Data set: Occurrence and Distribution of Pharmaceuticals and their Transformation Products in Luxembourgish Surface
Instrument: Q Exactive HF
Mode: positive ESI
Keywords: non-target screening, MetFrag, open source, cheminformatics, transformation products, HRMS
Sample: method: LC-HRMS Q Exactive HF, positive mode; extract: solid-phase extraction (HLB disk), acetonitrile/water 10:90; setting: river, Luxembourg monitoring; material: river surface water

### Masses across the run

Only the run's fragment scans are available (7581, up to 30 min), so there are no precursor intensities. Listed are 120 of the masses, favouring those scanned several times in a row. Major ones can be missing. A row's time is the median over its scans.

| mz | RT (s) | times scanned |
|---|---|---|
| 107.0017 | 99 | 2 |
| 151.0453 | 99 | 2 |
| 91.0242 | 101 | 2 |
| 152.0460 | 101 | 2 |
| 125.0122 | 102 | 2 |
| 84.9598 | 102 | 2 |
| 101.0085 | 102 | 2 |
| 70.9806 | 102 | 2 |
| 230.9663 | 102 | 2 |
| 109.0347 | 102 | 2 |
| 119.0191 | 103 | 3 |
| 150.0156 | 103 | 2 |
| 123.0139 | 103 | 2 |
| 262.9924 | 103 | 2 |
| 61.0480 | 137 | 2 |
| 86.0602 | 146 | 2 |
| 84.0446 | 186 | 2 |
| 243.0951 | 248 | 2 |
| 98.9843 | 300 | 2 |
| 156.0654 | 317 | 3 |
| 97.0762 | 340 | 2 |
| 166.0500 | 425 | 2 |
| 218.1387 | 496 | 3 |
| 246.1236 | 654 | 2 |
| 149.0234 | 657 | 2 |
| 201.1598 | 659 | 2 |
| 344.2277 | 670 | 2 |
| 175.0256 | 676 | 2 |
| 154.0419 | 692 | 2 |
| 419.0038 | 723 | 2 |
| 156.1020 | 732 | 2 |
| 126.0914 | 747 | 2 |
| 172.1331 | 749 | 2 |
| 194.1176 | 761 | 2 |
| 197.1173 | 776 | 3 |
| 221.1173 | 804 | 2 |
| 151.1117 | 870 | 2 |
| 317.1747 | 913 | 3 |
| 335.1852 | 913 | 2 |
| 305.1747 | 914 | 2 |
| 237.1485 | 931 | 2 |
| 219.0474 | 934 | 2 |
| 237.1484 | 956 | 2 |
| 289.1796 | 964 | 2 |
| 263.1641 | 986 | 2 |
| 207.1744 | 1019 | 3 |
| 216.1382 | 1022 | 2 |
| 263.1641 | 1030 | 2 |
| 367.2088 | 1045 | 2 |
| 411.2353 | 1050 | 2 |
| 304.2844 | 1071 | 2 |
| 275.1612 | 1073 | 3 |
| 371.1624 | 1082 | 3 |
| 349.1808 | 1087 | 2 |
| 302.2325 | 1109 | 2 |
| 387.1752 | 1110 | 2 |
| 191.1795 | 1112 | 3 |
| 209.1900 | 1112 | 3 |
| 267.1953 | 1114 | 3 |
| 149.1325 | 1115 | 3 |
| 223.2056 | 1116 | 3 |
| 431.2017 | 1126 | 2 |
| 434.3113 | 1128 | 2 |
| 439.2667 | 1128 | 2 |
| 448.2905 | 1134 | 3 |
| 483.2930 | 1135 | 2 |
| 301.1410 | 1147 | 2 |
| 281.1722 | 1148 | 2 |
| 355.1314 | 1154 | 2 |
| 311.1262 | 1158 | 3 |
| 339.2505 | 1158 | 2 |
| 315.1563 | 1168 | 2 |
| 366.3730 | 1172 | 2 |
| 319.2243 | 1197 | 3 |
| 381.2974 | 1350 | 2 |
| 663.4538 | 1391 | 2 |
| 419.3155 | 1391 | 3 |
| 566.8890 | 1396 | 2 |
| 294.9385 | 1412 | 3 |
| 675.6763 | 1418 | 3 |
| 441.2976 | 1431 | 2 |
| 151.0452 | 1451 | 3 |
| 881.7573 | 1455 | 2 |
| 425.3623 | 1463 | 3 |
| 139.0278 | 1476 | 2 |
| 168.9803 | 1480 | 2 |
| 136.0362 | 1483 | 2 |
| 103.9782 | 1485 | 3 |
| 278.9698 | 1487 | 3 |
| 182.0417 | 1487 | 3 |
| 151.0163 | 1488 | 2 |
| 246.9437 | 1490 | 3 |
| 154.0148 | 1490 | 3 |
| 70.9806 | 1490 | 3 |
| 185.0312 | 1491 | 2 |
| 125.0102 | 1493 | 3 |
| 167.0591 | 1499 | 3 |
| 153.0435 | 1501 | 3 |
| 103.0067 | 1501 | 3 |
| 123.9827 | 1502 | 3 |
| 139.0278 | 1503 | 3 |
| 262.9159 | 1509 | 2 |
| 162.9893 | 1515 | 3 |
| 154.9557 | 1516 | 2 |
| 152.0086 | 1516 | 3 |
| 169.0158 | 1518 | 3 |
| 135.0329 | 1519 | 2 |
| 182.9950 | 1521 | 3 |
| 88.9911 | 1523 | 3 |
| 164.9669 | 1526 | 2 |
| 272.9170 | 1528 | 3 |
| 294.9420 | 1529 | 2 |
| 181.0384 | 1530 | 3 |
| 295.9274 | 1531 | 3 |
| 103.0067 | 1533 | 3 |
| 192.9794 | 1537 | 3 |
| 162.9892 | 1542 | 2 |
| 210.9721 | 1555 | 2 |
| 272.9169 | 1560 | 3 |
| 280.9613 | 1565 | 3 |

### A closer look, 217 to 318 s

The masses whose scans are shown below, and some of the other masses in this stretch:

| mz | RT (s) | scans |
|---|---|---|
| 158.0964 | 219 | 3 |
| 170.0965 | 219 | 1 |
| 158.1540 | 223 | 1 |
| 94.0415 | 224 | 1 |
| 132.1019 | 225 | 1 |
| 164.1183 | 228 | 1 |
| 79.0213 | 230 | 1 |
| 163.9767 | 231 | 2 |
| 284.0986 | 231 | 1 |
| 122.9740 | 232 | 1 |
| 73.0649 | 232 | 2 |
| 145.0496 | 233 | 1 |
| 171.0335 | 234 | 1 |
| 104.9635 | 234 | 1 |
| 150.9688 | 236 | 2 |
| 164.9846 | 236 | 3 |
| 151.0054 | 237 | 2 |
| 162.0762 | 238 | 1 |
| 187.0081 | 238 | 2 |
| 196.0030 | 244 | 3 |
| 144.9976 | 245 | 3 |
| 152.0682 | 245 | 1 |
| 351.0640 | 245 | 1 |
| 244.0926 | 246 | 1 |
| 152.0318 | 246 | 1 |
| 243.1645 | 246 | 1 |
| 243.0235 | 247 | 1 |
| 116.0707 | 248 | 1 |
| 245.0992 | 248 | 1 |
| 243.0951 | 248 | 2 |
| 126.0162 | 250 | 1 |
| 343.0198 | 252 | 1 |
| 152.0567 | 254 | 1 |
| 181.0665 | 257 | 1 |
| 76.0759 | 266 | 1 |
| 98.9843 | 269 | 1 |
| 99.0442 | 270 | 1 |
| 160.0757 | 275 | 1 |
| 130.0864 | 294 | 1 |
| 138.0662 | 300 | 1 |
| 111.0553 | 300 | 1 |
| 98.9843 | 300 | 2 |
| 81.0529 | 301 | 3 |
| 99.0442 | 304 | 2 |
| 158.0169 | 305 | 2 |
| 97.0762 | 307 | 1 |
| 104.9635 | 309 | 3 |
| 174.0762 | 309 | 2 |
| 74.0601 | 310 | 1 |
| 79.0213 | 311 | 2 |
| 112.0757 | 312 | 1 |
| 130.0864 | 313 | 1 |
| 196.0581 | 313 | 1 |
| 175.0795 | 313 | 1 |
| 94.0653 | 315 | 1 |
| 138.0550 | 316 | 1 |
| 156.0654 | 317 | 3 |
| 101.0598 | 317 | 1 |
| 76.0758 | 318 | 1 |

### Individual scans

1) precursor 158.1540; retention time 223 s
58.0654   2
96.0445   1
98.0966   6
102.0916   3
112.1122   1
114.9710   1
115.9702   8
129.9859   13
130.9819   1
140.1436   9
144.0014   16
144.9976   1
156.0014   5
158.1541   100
Likely formula C9H19NO ([M+H]+, ion C9H20NO+).

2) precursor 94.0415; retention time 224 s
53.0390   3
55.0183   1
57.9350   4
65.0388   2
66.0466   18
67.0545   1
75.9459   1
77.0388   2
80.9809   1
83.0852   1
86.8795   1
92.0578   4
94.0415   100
Precursor loses CO to 66.0466. Small ions: 77.0388 C6H5+, 65.0388 C5H5+, 55.0183 C3H3O+, 53.0390 C4H5+.

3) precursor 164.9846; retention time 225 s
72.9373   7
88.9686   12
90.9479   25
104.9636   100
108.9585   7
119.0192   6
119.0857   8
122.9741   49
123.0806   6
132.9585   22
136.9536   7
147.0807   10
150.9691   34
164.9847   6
Probably not a sample metabolite as such: iron adduct ion, FeC3H9O4+.

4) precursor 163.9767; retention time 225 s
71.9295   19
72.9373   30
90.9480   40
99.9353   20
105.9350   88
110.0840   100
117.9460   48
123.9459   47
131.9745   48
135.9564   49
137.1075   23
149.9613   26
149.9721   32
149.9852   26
Reads as inorganic or metal-containing ion.

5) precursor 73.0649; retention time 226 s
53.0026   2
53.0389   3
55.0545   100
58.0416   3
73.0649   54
Likely formula C4H8O ([M+H]+, ion C4H9O+). Class: Organooxygen compounds.
Ranked candidates for C4H8O [M+H]+: Butanone, CCC(C)=O: 47%; 2-methylpropanal, CC(C)C=O: 11%; not listed: 42%
Peak formulas, by exact mass: 73.0649 = C4H9O+ (precursor); 55.0545 = C4H7+ loss of H2O

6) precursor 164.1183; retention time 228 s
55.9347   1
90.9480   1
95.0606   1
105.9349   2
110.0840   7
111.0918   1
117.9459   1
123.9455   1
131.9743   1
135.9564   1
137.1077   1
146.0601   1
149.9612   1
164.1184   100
Ion formula probably C9H14N3+.
Peak formulas, by exact mass: 164.1184 = C9H14N3+ (precursor); 137.1077 = C8H13N2+ loss of HCN; 111.0918 = C6H11N2+ loss of C3H3N; 95.0606 = C5H7N2+ loss of C4H7N

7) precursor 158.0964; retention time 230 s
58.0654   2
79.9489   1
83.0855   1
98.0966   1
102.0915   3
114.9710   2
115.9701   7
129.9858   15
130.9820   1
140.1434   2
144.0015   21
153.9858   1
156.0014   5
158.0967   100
Unknown.

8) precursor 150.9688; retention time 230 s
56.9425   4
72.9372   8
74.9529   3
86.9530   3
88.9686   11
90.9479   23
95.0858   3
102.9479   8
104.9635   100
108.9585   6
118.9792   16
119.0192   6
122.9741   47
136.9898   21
Reads as inorganic or metal-containing ion.

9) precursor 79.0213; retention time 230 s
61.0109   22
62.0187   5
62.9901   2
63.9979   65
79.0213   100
[M+H]+ of C2H6OS: Dimethyl sulfoxide, C[S+](C)[O-].
Ranked candidates for C2H6OS [M+H]+: Dimethyl sulfoxide, C[S+](C)[O-]: 90%; not listed: 10%
Peak formulas, by exact mass: 79.0213 = C2H7OS+ (precursor); 61.0109 = C2H5S+ loss of H2O

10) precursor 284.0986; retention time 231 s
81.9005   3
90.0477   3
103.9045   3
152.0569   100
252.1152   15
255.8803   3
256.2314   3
Likely formula C10H13N5O5 ([M+H]+, ion C10H14N5O5+).
Ranked candidates for C10H13N5O5 [M+H]+: Guanosine, Nc1nc2c(ncn2C2OC(CO)C(O)C2O)c(=O)[nH]1: 35%; Crotonoside, Nc1nc(O)nc2c1ncn2C1OC(CO)C(O)C1O: 4%; not listed: 61%
Peak formulas, by exact mass: 152.0569 = C5H6N5O+

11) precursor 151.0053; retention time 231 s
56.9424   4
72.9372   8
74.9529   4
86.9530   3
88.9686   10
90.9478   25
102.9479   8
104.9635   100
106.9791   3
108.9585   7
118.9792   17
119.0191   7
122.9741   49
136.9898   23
Reads as inorganic or metal-containing ion.

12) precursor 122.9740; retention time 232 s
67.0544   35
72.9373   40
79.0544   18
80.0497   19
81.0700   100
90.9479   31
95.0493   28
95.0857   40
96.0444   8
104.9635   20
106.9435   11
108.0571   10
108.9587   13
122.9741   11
Precursor loses H2O to 104.9635, CH4O to 90.9479.

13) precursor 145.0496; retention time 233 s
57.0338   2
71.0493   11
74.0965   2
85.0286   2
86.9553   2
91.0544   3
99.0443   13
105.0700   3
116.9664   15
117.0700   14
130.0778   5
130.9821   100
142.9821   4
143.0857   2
Ion formula probably C6H9O4+.

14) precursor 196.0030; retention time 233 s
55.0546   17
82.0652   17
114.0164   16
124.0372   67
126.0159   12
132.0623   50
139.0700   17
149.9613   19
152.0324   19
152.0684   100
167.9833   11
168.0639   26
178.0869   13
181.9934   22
Probably not a sample metabolite as such: iron adduct ion, FeC4H12O5+. A better scan would help confirm this.

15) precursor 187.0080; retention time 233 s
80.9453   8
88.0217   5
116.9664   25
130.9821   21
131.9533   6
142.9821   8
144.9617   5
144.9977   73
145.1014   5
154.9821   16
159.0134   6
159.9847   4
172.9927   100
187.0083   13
Precursor loses CH4O to 154.9821, C2H2O to 144.9977.

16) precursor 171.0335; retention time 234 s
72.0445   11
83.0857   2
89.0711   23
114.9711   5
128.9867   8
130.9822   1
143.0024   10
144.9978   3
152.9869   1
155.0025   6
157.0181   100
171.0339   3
Probably not a sample metabolite as such: calcium adduct ion, CaC7H10NNa+.

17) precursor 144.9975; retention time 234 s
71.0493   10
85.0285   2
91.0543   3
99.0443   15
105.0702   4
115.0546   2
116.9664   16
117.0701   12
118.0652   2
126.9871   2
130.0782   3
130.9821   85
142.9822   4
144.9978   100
Reads as inorganic or metal-containing ion.

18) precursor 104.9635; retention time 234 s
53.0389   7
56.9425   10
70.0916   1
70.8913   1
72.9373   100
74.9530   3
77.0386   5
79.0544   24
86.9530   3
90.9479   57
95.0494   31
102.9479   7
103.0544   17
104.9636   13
Probably not a sample metabolite as such: iron adduct ion, FeCH5O2+.

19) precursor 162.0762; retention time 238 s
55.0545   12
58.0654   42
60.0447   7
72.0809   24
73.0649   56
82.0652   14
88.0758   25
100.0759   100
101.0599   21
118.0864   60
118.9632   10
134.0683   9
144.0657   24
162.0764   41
The ion is C6H12NO4+.
Peak formulas, by exact mass: 162.0764 = C6H12NO4+ (precursor); 144.0657 = C6H10NO3+ loss of H2O; 118.0864 = C5H12NO2+ loss of CO2; 101.0599 = C5H9O2+ loss of CH3NO2; 100.0759 = C5H10NO+ loss of CH2O3; 88.0758 = C4H10NO+ loss of C2H2O3; 82.0652 = C5H8N+ loss of CH4O4; 73.0649 = C4H9O+ loss of C2H3NO3; 72.0809 = C4H10N+ loss of C2H2O4; 60.0447 = C2H6NO+; 58.0654 = C3H8N+; 55.0545 = C4H7+

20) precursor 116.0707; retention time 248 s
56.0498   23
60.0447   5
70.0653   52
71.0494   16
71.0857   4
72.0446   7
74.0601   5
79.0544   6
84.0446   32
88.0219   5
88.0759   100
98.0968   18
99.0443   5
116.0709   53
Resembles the [M+H-H2O]+ spectrum of 5-aminolevulinic acid (NCC(=O)CCC(=O)O, m/z 114.0550); the precursor differs by +H2. Ion formula C5H10NO2+. The formula is firmer than the structure.
Peak formulas, by exact mass: 116.0709 = C5H10NO2+ (precursor); 99.0443 = C5H7O2+ loss of NH3; 88.0759 = C4H10NO+ loss of CO; 84.0446 = C4H6NO+ loss of CH4O; 74.0601 = C3H8NO+ loss of C2H2O; 72.0446 = C3H6NO+ loss of C2H4O; 71.0494 = C4H7O+ loss of CH3NO; 70.0653 = C4H8N+ loss of CH2O2; 60.0447 = C2H6NO+ loss of C3H4O; 56.0498 = C3H6N+ loss of C2H4O2

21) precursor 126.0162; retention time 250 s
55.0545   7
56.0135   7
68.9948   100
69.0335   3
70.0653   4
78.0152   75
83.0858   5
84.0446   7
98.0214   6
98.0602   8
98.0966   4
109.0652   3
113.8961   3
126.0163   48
Tentatively 2,2,2-trifluoro-N-methylideneacetamide, C=NC(=O)C(F)(F)F (C3H2F3NO, [M+H]+).
Ranked candidates for C3H2F3NO [M+H]+: 2,2,2-trifluoro-N-methylideneacetamide, C=NC(=O)C(F)(F)F: 51%; not listed: 49%
Peak formulas, by exact mass: 126.0163 = C3H3F3NO+ (precursor); 98.0214 = C2H3F3N+ loss of CO; 78.0152 = C2H2F2N+ loss of CHFO; 68.9948 = CF3+ loss of C2H3NO; 56.0135 = C2H2NO+ loss of CHF3

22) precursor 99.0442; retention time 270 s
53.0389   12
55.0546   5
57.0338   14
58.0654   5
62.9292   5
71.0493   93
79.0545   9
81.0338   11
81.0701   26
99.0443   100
The ion is C5H7O2+.
Peak formulas, by exact mass: 99.0443 = C5H7O2+ (precursor); 81.0338 = C5H5O+ loss of H2O; 71.0493 = C4H7O+ loss of CO; 57.0338 = C3H5O+ loss of C2H2O; 55.0546 = C4H7+ loss of CO2; 53.0389 = C4H5+ loss of CH2O2

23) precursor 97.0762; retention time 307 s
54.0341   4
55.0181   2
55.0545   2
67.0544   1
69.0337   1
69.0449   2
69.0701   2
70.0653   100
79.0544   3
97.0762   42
Likely formula C5H8N2 ([M+H]+, ion C5H9N2+).
Ranked candidates for C5H8N2 [M+H]+: pyrrolidine-2-carbonitrile, N#CC1CCCN1: 30%; not listed: 70%
Peak formulas, by exact mass: 97.0762 = C5H9N2+ (precursor); 70.0653 = C4H8N+ loss of HCN

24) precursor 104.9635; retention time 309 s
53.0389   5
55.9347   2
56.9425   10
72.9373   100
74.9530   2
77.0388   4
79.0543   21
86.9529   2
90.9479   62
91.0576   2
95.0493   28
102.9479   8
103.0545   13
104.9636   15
Probably not a sample metabolite as such: iron adduct ion, FeCH5O2+.

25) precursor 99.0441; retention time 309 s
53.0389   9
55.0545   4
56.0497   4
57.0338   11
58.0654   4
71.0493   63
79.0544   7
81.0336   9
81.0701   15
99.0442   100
The ion is C5H7O2+.
Peak formulas, by exact mass: 99.0442 = C5H7O2+ (precursor); 81.0336 = C5H5O+ loss of H2O; 71.0493 = C4H7O+ loss of CO; 57.0338 = C3H5O+ loss of C2H2O; 55.0545 = C4H7+ loss of CO2; 53.0389 = C4H5+ loss of CH2O2

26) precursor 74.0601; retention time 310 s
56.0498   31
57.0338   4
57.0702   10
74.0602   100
Likely formula C3H7NO ([M+H]+, ion C3H8NO+).
Ranked candidates for C3H7NO [M+H]+: Aminoacetone, CC(=O)CN: 28%; not listed: 72%
Peak formulas, by exact mass: 74.0602 = C3H8NO+ (precursor); 57.0338 = C3H5O+ loss of NH3; 56.0498 = C3H6N+ loss of H2O

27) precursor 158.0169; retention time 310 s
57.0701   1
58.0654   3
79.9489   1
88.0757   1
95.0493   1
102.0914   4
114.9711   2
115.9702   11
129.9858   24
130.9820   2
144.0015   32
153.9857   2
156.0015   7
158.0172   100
Reads as metal adduct ion.

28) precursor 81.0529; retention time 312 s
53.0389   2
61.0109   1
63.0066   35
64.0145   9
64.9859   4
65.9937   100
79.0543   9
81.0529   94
Ion formula probably C5H6N+. The selected precursor is its M+1 isotope peak.

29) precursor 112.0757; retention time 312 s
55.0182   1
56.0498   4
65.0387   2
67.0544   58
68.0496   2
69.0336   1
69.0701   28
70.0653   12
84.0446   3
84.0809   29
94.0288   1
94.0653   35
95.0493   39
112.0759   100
The ion is C6H10NO+.
Peak formulas, by exact mass: 112.0759 = C6H10NO+ (precursor); 95.0493 = C6H7O+ loss of NH3; 94.0653 = C6H8N+ loss of H2O; 84.0809 = C5H10N+ loss of CO; 84.0446 = C4H6NO+ loss of C2H4; 70.0653 = C4H8N+ loss of C2H2O; 69.0701 = C5H9+ loss of HNCO; 68.0496 = C4H6N+ loss of C2H4O; 67.0544 = C5H7+ loss of CH3NO; 56.0498 = C3H6N+ loss of C3H4O

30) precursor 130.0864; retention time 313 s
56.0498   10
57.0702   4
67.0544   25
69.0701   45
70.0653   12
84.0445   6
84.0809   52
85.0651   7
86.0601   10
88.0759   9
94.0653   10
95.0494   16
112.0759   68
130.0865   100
The ion is C6H12NO2+.
Peak formulas, by exact mass: 130.0865 = C6H12NO2+ (precursor); 112.0759 = C6H10NO+ loss of H2O; 95.0494 = C6H7O+ loss of H2O + NH3; 94.0653 = C6H8N+ loss of 2 H2O; 88.0759 = C4H10NO+ loss of C2H2O; 86.0601 = C4H8NO+ loss of C2H4O; 85.0651 = C5H9O+ loss of CH3NO; 84.0809 = C5H10N+ loss of CH2O2; 84.0445 = C4H6NO+ loss of C2H6O; 70.0653 = C4H8N+ loss of C2H4O2; 69.0701 = C5H9+ loss of CH3NO2; 67.0544 = C5H7+ loss of CH5NO2; 57.0702 = C4H9+ loss of C2H3NO2; 56.0498 = C3H6N+ loss of C3H6O2

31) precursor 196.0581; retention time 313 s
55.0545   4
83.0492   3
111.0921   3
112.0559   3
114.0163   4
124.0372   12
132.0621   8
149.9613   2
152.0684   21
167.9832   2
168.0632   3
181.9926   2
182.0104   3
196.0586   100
Ion formula probably C7H11NNaO4+. This ion alone may not settle the call.
Peak formulas, by exact mass: 196.0586 = C7H11NNaO4+ (precursor); 168.0632 = C6H11NNaO3+ loss of CO; 152.0684 = C6H11NNaO2+ loss of CO2; 124.0372 = C4H7NNaO2+ loss of C3H4O2; 114.0163 = C2H5NNaO3+ loss of C5H6O; 83.0492 = C5H7O+; 55.0545 = C4H7+

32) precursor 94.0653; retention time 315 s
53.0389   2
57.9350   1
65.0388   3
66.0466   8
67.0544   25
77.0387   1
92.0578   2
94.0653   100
The ion is C6H8N+.
Peak formulas, by exact mass: 94.0653 = C6H8N+ (precursor); 77.0387 = C6H5+ loss of NH3; 67.0544 = C5H7+ loss of HCN; 65.0388 = C5H5+ loss of CH3N; 53.0389 = C4H5+ loss of C2H3N

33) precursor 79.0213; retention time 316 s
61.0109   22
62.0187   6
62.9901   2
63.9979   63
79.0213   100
[M+H]+ of C2H6OS: Dimethyl sulfoxide, C[S+](C)[O-].
Ranked candidates for C2H6OS [M+H]+: Dimethyl sulfoxide, C[S+](C)[O-]: 90%; not listed: 10%
Peak formulas, by exact mass: 79.0213 = C2H7OS+ (precursor); 61.0109 = C2H5S+ loss of H2O

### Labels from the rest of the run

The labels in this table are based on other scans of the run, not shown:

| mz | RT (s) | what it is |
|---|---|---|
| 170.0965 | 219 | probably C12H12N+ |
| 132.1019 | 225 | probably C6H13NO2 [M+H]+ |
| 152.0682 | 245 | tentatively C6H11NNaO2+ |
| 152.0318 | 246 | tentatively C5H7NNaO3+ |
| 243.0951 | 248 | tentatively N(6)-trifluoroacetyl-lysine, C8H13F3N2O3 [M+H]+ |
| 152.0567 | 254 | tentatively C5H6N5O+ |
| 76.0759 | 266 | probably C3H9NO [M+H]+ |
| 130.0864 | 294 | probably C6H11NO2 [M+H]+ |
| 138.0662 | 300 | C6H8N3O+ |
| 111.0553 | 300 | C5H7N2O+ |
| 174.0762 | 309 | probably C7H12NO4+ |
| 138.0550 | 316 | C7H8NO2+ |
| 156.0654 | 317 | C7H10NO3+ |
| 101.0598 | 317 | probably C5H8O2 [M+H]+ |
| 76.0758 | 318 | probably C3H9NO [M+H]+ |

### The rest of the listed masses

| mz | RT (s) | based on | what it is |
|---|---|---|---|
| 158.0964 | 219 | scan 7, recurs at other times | unknown (perhaps background, or a peak's tail) |
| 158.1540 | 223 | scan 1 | probably C9H19NO [M+H]+ |
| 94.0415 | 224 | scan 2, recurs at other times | unknown (perhaps background, or a peak's tail) |
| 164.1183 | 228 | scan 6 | tentatively C9H14N3+ |
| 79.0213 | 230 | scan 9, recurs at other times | Dimethyl sulfoxide, C2H6OS [M+H]+, usually a lab contaminant (perhaps background, or a peak's tail) |
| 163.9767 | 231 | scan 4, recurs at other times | probably an inorganic or metal-containing ion (perhaps background, or a peak's tail) |
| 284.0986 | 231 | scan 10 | probably C10H13N5O5 [M+H]+ |
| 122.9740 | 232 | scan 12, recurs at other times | unknown (perhaps background, or a peak's tail) |
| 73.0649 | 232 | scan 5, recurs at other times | probably C4H8O [M+H]+ (perhaps background, or a peak's tail) |
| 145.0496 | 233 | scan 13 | tentatively C6H9O4+ |
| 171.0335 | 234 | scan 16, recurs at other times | probably a calcium adduct ion (perhaps background, or a peak's tail) |
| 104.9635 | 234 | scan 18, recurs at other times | probably an iron adduct ion (perhaps background, or a peak's tail) |
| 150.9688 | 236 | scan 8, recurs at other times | probably an inorganic or metal-containing ion (perhaps background, or a peak's tail) |
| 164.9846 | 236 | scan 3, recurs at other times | probably an iron adduct ion (perhaps background, or a peak's tail) |
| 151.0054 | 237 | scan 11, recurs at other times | probably an inorganic or metal-containing ion (perhaps background, or a peak's tail) |
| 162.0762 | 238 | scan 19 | C6H12NO4+ |
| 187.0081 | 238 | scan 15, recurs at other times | unknown (perhaps background, or a peak's tail) |
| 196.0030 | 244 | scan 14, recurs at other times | probably an iron adduct ion (perhaps background, or a peak's tail) |
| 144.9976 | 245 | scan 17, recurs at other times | probably an inorganic or metal-containing ion (perhaps background, or a peak's tail) |
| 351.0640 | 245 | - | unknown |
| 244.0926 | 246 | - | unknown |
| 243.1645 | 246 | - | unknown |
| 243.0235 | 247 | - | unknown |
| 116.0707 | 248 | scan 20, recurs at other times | C5H10NO2+ (perhaps background, or a peak's tail) |
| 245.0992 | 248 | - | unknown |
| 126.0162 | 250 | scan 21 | tentatively 2,2,2-trifluoro-N-methylideneacetamide, C3H2F3NO [M+H]+ |
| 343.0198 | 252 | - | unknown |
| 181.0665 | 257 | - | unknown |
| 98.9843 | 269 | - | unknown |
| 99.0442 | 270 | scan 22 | C5H7O2+ |
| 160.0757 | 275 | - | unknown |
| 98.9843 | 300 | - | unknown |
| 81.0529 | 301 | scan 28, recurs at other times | perhaps an isotope peak of C5H6N+ (perhaps background, or a peak's tail) |
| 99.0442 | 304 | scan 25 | C5H7O2+ |
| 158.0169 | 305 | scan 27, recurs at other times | probably a metal adduct ion (perhaps background, or a peak's tail) |
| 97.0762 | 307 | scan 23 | probably C5H8N2 [M+H]+ |
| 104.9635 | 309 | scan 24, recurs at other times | probably an iron adduct ion (perhaps background, or a peak's tail) |
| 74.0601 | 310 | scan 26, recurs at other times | probably C3H7NO [M+H]+ (perhaps background, or a peak's tail) |
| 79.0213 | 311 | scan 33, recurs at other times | Dimethyl sulfoxide, C2H6OS [M+H]+, usually a lab contaminant (perhaps background, or a peak's tail) |
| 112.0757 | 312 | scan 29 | C6H10NO+ |
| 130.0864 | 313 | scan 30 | C6H12NO2+ |
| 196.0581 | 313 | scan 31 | tentatively C7H11NNaO4+ |
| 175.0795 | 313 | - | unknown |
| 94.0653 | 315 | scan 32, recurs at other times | C6H8N+ (perhaps background, or a peak's tail) |